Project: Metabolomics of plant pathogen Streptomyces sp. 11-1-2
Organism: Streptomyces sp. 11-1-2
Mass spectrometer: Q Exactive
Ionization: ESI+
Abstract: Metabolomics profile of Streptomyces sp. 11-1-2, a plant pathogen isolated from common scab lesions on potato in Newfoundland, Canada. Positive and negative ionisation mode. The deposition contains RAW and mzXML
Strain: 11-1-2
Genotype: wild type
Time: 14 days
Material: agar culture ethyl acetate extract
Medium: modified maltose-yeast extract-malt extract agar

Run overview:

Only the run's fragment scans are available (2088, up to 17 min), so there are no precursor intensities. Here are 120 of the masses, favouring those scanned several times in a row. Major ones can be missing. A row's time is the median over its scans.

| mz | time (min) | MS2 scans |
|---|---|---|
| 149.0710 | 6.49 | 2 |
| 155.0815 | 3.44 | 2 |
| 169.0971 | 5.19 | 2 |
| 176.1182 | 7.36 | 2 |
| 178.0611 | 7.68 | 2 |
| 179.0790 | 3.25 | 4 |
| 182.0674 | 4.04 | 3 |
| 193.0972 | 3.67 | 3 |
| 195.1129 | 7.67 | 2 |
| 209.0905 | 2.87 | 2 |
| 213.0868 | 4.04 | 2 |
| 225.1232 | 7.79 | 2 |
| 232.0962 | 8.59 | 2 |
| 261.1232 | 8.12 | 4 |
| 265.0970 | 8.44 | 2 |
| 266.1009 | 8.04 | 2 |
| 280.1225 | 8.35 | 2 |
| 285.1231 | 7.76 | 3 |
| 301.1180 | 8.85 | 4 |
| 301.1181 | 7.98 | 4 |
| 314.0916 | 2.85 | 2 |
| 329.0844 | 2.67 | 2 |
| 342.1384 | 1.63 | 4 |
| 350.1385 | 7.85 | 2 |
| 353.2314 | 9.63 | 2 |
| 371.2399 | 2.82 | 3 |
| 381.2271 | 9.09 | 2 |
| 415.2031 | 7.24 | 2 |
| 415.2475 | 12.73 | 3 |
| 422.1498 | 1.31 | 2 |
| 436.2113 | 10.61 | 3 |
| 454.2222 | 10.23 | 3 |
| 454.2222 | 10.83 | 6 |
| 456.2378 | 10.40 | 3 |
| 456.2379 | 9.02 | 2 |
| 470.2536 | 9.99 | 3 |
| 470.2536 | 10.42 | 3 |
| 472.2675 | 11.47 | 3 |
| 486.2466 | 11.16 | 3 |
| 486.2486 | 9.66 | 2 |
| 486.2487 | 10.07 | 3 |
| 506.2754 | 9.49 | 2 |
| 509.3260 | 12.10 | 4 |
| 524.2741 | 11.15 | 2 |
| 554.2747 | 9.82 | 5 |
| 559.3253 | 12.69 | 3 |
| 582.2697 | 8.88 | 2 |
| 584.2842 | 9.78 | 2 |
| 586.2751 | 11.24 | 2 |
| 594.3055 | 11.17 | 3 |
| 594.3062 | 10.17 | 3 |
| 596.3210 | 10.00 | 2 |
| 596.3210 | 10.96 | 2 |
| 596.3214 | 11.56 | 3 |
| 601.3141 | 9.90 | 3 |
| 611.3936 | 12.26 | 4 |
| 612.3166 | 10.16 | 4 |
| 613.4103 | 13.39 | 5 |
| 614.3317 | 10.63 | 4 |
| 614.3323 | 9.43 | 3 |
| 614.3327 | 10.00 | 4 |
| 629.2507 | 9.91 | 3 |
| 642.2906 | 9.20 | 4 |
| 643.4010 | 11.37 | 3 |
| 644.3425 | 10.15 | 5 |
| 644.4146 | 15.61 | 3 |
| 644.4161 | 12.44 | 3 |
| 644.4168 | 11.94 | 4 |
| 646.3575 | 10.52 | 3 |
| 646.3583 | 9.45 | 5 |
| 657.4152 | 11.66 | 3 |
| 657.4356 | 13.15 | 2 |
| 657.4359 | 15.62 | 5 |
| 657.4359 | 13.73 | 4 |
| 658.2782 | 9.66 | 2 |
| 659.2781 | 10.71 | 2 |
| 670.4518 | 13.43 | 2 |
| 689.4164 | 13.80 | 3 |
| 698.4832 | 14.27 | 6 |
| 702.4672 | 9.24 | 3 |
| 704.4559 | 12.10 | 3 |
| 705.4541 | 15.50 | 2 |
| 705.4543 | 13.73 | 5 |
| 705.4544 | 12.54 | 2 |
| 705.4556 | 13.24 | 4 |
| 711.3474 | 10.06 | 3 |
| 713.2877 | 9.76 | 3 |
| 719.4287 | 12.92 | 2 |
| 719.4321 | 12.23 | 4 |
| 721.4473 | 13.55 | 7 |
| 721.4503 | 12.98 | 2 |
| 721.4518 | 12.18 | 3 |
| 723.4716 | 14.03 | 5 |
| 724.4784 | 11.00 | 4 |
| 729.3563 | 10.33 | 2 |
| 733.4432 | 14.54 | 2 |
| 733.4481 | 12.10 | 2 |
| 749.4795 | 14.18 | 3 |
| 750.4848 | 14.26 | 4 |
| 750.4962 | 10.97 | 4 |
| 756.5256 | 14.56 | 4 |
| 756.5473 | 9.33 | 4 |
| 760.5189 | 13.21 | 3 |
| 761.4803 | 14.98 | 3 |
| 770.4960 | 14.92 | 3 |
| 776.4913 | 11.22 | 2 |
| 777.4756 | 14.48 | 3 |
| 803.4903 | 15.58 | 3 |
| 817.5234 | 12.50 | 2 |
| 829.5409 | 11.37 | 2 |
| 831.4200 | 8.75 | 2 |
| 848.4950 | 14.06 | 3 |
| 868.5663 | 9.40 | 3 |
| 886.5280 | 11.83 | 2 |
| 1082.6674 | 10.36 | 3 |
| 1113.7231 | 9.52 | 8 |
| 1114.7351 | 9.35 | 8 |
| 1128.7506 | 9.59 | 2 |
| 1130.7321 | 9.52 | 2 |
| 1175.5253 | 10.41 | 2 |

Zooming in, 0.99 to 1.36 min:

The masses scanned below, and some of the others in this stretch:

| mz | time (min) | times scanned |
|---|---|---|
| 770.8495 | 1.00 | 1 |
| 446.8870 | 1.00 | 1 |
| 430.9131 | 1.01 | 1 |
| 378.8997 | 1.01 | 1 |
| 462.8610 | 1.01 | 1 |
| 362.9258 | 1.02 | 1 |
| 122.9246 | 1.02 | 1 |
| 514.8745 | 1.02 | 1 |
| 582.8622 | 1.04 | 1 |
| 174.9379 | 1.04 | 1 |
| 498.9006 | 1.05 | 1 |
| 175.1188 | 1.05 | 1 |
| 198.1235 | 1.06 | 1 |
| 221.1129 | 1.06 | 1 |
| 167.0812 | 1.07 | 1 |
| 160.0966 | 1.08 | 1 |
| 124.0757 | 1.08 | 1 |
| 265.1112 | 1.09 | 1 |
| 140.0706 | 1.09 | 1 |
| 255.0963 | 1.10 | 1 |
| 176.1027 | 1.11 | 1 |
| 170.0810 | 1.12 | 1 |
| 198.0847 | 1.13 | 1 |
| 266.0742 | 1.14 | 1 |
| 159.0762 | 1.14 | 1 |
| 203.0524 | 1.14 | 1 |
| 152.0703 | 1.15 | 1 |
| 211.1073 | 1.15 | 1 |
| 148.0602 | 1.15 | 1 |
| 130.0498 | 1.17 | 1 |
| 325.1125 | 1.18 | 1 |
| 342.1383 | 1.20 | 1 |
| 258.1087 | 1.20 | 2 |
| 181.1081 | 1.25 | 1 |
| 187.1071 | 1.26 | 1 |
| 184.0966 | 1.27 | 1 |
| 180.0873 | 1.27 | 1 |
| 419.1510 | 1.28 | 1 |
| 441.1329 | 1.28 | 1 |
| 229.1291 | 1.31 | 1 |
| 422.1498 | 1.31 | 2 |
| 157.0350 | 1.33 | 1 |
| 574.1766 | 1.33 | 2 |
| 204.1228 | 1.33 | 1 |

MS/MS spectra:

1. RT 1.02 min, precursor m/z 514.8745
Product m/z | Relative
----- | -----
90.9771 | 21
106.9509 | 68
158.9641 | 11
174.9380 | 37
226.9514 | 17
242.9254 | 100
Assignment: Likely inorganic or metal-containing ion.

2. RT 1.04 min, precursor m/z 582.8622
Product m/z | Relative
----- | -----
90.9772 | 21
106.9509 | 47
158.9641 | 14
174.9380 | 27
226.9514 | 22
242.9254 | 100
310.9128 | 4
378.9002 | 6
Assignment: Likely inorganic or metal-containing ion.

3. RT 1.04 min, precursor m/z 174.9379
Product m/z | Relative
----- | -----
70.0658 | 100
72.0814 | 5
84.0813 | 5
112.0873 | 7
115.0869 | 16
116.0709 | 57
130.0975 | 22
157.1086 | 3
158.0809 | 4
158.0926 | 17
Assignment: Unknown.

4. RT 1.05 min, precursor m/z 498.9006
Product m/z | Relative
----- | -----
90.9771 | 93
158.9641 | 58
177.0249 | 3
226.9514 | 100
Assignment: Likely salt cluster ion.

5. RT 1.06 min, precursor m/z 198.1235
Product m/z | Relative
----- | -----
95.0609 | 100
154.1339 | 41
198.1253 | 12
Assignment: Best ion formula, uncertain: C9H16N3O2+.
Peak assignments:
  m/z 95.0609 C5H7N2+
  m/z 154.1339 C8H16N3+ (loss of CO2)
  m/z 198.1253 C9H16N3O2+ (precursor)

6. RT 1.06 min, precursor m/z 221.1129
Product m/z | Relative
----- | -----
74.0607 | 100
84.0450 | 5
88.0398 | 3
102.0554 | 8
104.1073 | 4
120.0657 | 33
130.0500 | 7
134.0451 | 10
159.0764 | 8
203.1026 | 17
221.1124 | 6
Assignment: [M+H]+ of C8H16N2O5; a weak lead is threonyl-threonine, CC(O)C(N)C(=O)NC(C(=O)O)C(C)O or something close to it. Class: Carboxylic acids and derivatives.
Peak assignments:
  m/z 74.0607 C3H8NO+
  m/z 84.0450 C4H6NO+
  m/z 102.0554 C4H8NO2+
  m/z 104.1073 C5H14NO+
  m/z 120.0657 C4H10NO3+
  m/z 130.0500 C5H8NO3+ (loss of C3H9NO2)
  m/z 134.0451 C4H8NO4+ (loss of C4H9NO)
  m/z 159.0764 C6H11N2O3+ (loss of C2H6O2)
  m/z 203.1026 C8H15N2O4+ (loss of H2O)
  m/z 221.1124 C8H17N2O5+ (precursor)

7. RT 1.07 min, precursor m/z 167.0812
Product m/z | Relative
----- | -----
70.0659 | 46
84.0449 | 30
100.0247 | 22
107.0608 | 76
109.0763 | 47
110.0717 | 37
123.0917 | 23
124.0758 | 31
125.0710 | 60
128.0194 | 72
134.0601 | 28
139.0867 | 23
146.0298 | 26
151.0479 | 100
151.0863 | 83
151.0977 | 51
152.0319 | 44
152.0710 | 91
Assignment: Best ion formula, uncertain: C8H11N2O2+. A better scan would help confirm this.

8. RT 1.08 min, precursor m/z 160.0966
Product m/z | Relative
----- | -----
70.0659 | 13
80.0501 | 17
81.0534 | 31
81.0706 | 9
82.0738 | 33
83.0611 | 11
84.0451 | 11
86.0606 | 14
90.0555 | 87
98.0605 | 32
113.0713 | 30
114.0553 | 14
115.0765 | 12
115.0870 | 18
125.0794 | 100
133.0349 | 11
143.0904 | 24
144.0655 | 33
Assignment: C7H14NO3+; most likely C7H13NO3 as [M+H]+. No structure assigned.

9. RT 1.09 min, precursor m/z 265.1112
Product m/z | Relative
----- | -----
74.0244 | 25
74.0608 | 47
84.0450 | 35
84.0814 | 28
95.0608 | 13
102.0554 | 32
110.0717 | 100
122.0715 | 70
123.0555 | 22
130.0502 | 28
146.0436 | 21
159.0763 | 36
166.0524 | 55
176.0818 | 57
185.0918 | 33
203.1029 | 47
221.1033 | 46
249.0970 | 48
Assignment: Low-mass fragments fit 123.0555 C6H7N2O+, 122.0715 C6H8N3+, 110.0717 C5H8N3+, 95.0608 C5H7N2+, 84.0814 C5H10N+, 84.0450 C4H6NO+.

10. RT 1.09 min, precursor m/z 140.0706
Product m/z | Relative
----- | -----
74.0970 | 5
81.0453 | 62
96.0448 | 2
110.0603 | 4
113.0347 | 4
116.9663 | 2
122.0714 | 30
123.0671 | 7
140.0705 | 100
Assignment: Best ion formula, uncertain: C7H10NO2+.

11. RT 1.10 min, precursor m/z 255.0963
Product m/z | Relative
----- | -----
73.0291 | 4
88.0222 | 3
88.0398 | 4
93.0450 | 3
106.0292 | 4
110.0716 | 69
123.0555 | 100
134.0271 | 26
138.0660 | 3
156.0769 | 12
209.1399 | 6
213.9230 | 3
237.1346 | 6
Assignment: Best ion formula, uncertain: C11H15N2O5+.

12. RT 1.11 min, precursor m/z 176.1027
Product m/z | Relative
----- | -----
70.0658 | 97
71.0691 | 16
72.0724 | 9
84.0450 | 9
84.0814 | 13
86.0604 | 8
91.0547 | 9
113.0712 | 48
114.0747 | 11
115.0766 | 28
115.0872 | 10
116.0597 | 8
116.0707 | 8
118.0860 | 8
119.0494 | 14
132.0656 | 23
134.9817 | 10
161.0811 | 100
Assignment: Ion formula C6H14N3O3+; adduct and structure open. Class: Carboxylic acids and derivatives.
Peak assignments:
  m/z 70.0658 C4H8N+
  m/z 84.0450 C4H6NO+ (loss of C2H8N2O2)
  m/z 84.0814 C5H10N+ (loss of CH4N2O3)
  m/z 86.0604 C4H8NO+ (loss of C2H6N2O2)
  m/z 113.0712 C5H9N2O+ (loss of CH5NO2)
  m/z 115.0872 C5H11N2O+ (loss of CH3NO2)
  m/z 116.0707 C5H10NO2+ (loss of CH4N2O)
  m/z 118.0860 C5H12NO2+ (loss of CH2N2O)
  m/z 132.0656 C5H10NO3+ (loss of CH4N2)

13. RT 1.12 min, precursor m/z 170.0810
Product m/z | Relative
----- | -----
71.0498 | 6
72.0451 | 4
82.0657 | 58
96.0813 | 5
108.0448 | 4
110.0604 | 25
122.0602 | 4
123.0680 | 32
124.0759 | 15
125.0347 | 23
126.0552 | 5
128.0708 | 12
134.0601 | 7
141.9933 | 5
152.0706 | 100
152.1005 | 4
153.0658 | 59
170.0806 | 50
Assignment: C8H12NO3+; most likely C8H11NO3 as [M+H]+. No structure assigned.
Peak assignments:
  m/z 71.0498 C4H7O+ (loss of C4H5NO2)
  m/z 72.0451 C3H6NO+ (loss of C5H6O2)
  m/z 82.0657 C5H8N+ (loss of C3H4O3)
  m/z 96.0813 C6H10N+ (loss of C2H2O3)
  m/z 108.0448 C6H6NO+ (loss of C2H6O2)
  m/z 110.0604 C6H8NO+ (loss of C2H4O2)
  m/z 122.0602 C7H8NO+ (loss of CH4O2)
  m/z 123.0680 C7H9NO+•
  m/z 124.0759 C7H10NO+ (loss of CH2O2)
  m/z 126.0552 C6H8NO2+ (loss of C2H4O)
  m/z 128.0708 C6H10NO2+ (loss of C2H2O)
  m/z 134.0601 C8H8NO+ (loss of 2 H2O)
  m/z 152.0706 C8H10NO2+ (loss of H2O)
  m/z 170.0806 C8H12NO3+ (precursor)

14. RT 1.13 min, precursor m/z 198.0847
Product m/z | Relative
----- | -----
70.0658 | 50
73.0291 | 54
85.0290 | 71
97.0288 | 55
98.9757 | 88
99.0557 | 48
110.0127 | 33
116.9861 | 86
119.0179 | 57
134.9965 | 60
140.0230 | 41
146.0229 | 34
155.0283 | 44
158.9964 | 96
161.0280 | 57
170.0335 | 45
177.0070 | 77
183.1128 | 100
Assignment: Ion formula C6H13N3NaO3+; adduct and structure open. This ion alone may not settle the call. Some main peaks are unassigned, so the spectrum may be mixed.

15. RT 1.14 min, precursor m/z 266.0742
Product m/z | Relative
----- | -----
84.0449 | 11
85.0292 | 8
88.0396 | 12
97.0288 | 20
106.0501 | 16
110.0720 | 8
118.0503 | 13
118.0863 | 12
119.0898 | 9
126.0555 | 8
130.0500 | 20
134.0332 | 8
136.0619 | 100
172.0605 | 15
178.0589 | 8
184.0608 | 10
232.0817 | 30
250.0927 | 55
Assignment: Low-mass fragments fit 136.0619 C5H6N5+, 130.0500 C5H8NO3+, 126.0555 C6H8NO2+, 118.0863 C5H12NO2+, 118.0503 C4H8NO3+, 106.0501 C3H8NO3+, 97.0288 C5H5O2+, 88.0396 C3H6NO2+, 84.0449 C4H6NO+.

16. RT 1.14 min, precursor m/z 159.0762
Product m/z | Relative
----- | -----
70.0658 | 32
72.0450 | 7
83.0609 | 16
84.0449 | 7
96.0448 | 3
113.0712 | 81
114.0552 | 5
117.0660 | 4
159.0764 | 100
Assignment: Formula C6H10N2O3, ion [M+H]+. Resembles 5-hydroxyectoine (CC1=NC(C(=O)O)C(O)CN1) but not peak for peak; possibly an isomer. Belongs to Carboxylic acids and derivatives.
Peak assignments:
  m/z 72.0450 C3H6NO+ (loss of C3H5NO2)
  m/z 83.0609 C4H7N2+ (loss of C2H4O3)
  m/z 84.0449 C4H6NO+ (loss of C2H5NO2)
  m/z 96.0448 C5H6NO+ (loss of CH5NO2)
  m/z 113.0712 C5H9N2O+ (loss of CH2O2)
  m/z 117.0660 C4H9N2O2+ (loss of C2H2O)
  m/z 159.0764 C6H11N2O3+ (precursor)

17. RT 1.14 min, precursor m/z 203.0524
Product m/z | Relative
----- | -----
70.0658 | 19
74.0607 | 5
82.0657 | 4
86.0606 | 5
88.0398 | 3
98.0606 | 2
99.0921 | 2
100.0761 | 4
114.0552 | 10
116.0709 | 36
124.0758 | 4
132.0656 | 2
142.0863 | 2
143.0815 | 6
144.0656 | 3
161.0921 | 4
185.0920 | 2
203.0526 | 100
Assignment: Not annotated.

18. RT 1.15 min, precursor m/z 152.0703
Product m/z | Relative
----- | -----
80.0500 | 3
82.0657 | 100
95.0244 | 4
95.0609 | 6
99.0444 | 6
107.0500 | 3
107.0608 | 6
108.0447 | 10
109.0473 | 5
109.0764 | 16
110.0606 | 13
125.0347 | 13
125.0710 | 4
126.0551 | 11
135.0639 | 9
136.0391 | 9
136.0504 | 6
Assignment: Best ion formula, uncertain: C8H10NO2+.
Peak assignments:
  m/z 82.0657 C5H8N+ (loss of C3H2O2)
  m/z 99.0444 C5H7O2+ (loss of C3H3N)
  m/z 108.0447 C6H6NO+ (loss of C2H4O)
  m/z 110.0606 C6H8NO+ (loss of C2H2O)
  m/z 126.0551 C6H8NO2+ (loss of C2H2)
  m/z 136.0391 C7H6NO2+ (loss of CH4)

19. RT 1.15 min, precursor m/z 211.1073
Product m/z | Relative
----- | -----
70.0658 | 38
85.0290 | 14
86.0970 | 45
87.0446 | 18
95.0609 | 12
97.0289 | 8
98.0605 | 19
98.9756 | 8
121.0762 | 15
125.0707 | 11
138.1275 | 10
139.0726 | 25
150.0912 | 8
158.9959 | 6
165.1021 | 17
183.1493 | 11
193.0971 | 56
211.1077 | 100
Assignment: Best ion formula, uncertain: C10H15N2O3+. The call may need more than this one scan.
Peak assignments:
  m/z 70.0658 C4H8N+
  m/z 85.0290 C4H5O2+
  m/z 86.0970 C5H12N+
  m/z 87.0446 C4H7O2+
  m/z 95.0609 C5H7N2+
  m/z 97.0289 C5H5O2+
  m/z 98.0605 C5H8NO+
  m/z 121.0762 C7H9N2+ (loss of C3H6O3)
  m/z 125.0707 C6H9N2O+ (loss of C4H6O2)
  m/z 150.0912 C9H12NO+ (loss of CH3NO2)
  m/z 165.1021 C9H13N2O+ (loss of CH2O2)
  m/z 193.0971 C10H13N2O2+ (loss of H2O)
  m/z 211.1077 C10H15N2O3+ (precursor)
Structure candidates for C10H14N2O3 [M+H]+, most likely first:
  Cyclic-Pro-hyp, O=C1C2CC(O)CN2C(=O)C2CCCN12, p=25%
  none of these, p=75%

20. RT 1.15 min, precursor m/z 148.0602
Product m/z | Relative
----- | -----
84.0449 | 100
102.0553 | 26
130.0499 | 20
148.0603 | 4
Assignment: glutamic acid, NC(CCC(=O)O)C(=O)O; C5H9NO4, [M+H]+. No standard was run. Class: Carboxylic acids and derivatives.
Peak assignments:
  m/z 84.0449 C4H6NO+ (loss of CH2O2 + H2O)
  m/z 102.0553 C4H8NO2+ (loss of CH2O2)
  m/z 130.0499 C5H8NO3+ (loss of H2O)
  m/z 148.0603 C5H10NO4+ (precursor)
Structure candidates for C5H9NO4 [M+H]+, most likely first:
  glutamic acid, NC(CCC(=O)O)C(=O)O, p=94%
  none of these, p=6%

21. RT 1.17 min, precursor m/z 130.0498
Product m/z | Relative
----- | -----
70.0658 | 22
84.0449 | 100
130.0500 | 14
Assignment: Appears at about the same time as scan 20, and together they fit one molecule, C5H9NO4, as [M+H]+ there and [M+H-H2O]+ here. The ion is then C5H8NO3+.
Peak assignments:
  m/z 84.0449 C4H6NO+ (loss of CH2O2)
  m/z 130.0500 C5H8NO3+ (precursor)

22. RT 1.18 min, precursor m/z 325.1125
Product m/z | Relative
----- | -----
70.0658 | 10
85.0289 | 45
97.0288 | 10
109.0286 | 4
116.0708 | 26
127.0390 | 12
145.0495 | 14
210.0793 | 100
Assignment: Mass differences fit C6H12O6 to 145.0495. Low-mass fragments fit 127.0390 C6H7O3+, 116.0708 C5H10NO2+, 97.0288 C5H5O2+, 85.0289 C4H5O2+, 70.0658 C4H8N+.

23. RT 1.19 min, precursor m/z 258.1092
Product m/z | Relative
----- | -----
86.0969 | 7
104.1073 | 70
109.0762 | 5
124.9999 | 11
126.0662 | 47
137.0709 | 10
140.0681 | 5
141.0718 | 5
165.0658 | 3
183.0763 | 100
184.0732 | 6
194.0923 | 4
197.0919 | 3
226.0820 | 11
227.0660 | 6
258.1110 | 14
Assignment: Best ion formula, uncertain: C8H21NO6P+.

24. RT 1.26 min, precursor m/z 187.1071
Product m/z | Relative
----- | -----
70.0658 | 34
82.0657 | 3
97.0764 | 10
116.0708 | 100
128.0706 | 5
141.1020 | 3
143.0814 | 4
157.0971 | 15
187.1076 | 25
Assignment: [M+H]+ of C8H14N2O3; probably Alanyl-proline, CC(N)C(=O)N1CCCC1C(=O)O or a near isomer. Class: Carboxylic acids and derivatives.
Peak assignments:
  m/z 70.0658 C4H8N+
  m/z 97.0764 C5H9N2+ (loss of C3H6O3)
  m/z 116.0708 C5H10NO2+ (loss of C3H5NO)
  m/z 128.0706 C6H10NO2+ (loss of C2H5NO)
  m/z 143.0814 C6H11N2O2+ (loss of C2H4O)
  m/z 157.0971 C7H13N2O2+ (loss of CH2O)
  m/z 187.1076 C8H15N2O3+ (precursor)

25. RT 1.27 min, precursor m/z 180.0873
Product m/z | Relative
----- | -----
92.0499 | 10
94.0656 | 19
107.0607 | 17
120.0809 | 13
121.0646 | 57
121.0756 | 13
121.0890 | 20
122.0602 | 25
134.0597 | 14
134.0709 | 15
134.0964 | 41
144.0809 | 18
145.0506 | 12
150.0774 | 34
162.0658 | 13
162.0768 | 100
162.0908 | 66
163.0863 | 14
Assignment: Mass differences fit H2O to 162.0768, CH2O to 150.0774, H2O + NH3 to 145.0506. Low-mass fragments fit 162.0768 C6H12NO4+, 150.0774 C6H8N5+, 134.0964 C9H12N+, 121.0646 C8H9O+, 107.0607 C6H7N2+.

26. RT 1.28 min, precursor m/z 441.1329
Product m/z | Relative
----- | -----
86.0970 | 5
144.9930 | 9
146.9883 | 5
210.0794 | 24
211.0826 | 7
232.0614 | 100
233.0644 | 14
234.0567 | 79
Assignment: Best ion formula, uncertain: C14H30N2NaO8S2+. Class: Oxazinanes.
Peak assignments:
  m/z 86.0970 C5H12N+
  m/z 144.9930 C3H6NaO3S+
  m/z 210.0794 C7H16NO4S+

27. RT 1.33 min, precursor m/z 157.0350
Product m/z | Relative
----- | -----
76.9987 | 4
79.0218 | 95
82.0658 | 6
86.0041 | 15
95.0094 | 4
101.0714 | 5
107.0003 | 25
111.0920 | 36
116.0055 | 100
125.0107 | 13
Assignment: Best ion formula, uncertain: C4H13O2S2+. The call may need more than this one scan. Some main peaks are unassigned, so the spectrum may be mixed.

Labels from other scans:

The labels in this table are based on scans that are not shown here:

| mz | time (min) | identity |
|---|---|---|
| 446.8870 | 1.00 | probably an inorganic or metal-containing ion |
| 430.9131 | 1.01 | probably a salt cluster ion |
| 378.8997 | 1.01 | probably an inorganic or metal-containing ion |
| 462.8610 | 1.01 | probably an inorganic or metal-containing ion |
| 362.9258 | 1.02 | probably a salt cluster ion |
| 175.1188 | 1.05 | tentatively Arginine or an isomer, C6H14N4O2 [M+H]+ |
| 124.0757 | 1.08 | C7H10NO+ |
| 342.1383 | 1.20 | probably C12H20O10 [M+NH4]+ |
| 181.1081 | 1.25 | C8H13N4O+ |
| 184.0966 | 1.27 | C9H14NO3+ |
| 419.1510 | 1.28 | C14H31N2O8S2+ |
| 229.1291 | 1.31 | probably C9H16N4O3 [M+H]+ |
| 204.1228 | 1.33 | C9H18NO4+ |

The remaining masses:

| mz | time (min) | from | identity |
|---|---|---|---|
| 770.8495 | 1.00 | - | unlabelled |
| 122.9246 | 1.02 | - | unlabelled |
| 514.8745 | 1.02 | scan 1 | probably an inorganic or metal-containing ion |
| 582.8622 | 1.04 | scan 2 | probably an inorganic or metal-containing ion |
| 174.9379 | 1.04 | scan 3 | unlabelled |
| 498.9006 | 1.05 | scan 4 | probably a salt cluster ion |
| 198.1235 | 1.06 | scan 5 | tentatively C9H16N3O2+ |
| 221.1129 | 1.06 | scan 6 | tentatively threonyl-threonine or an isomer, C8H16N2O5 [M+H]+ |
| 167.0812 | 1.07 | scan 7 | tentatively C8H11N2O2+ |
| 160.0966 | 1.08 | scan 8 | probably C7H13NO3 [M+H]+ |
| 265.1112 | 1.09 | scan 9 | unlabelled |
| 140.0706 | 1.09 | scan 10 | tentatively C7H10NO2+ |
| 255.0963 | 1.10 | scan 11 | tentatively C11H15N2O5+ |
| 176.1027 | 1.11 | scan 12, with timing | probably [M+NH4]+ of the molecule that gives 159.0762 (tentatively 5-hydroxyectoine or an isomer) |
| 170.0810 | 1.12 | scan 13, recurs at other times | probably C8H11NO3 [M+H]+ (perhaps background, or a peak's tail) |
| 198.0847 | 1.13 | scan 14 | probably C6H13N3NaO3+ (the spectrum may be mixed) |
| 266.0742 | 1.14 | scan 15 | unlabelled |
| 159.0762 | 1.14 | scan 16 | tentatively 5-hydroxyectoine or an isomer, C6H10N2O3 [M+H]+ |
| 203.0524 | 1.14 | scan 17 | unlabelled |
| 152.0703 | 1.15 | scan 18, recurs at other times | tentatively C8H10NO2+ (perhaps background, or a peak's tail) |
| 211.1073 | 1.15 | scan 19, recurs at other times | tentatively C10H15N2O3+ (perhaps background, or a peak's tail) |
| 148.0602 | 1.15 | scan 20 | glutamic acid, C5H9NO4 [M+H]+ |
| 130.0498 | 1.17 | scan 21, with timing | probably [M+H-H2O]+ of the molecule that gives 148.0602 (glutamic acid) |
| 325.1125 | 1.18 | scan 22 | unlabelled |
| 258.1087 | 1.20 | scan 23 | tentatively C8H21NO6P+ |
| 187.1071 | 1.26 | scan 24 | likely Alanyl-proline or an isomer, C8H14N2O3 [M+H]+ |
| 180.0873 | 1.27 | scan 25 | unlabelled |
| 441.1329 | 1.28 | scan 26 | tentatively C14H30N2NaO8S2+ |
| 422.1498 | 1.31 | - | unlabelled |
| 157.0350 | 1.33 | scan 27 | tentatively C4H13O2S2+ (the spectrum may be mixed) |
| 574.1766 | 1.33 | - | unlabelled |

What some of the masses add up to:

- At 1.14 min, 2 masses probably come from one molecule, tentatively 5-hydroxyectoine or an isomer (C6H10N2O3): 159.0762 [M+H]+ and 176.1027 [M+NH4]+.
- At 1.15 min, 2 masses probably come from one molecule, glutamic acid (C5H9NO4): 148.0602 [M+H]+ and 130.0498 [M+H-H2O]+.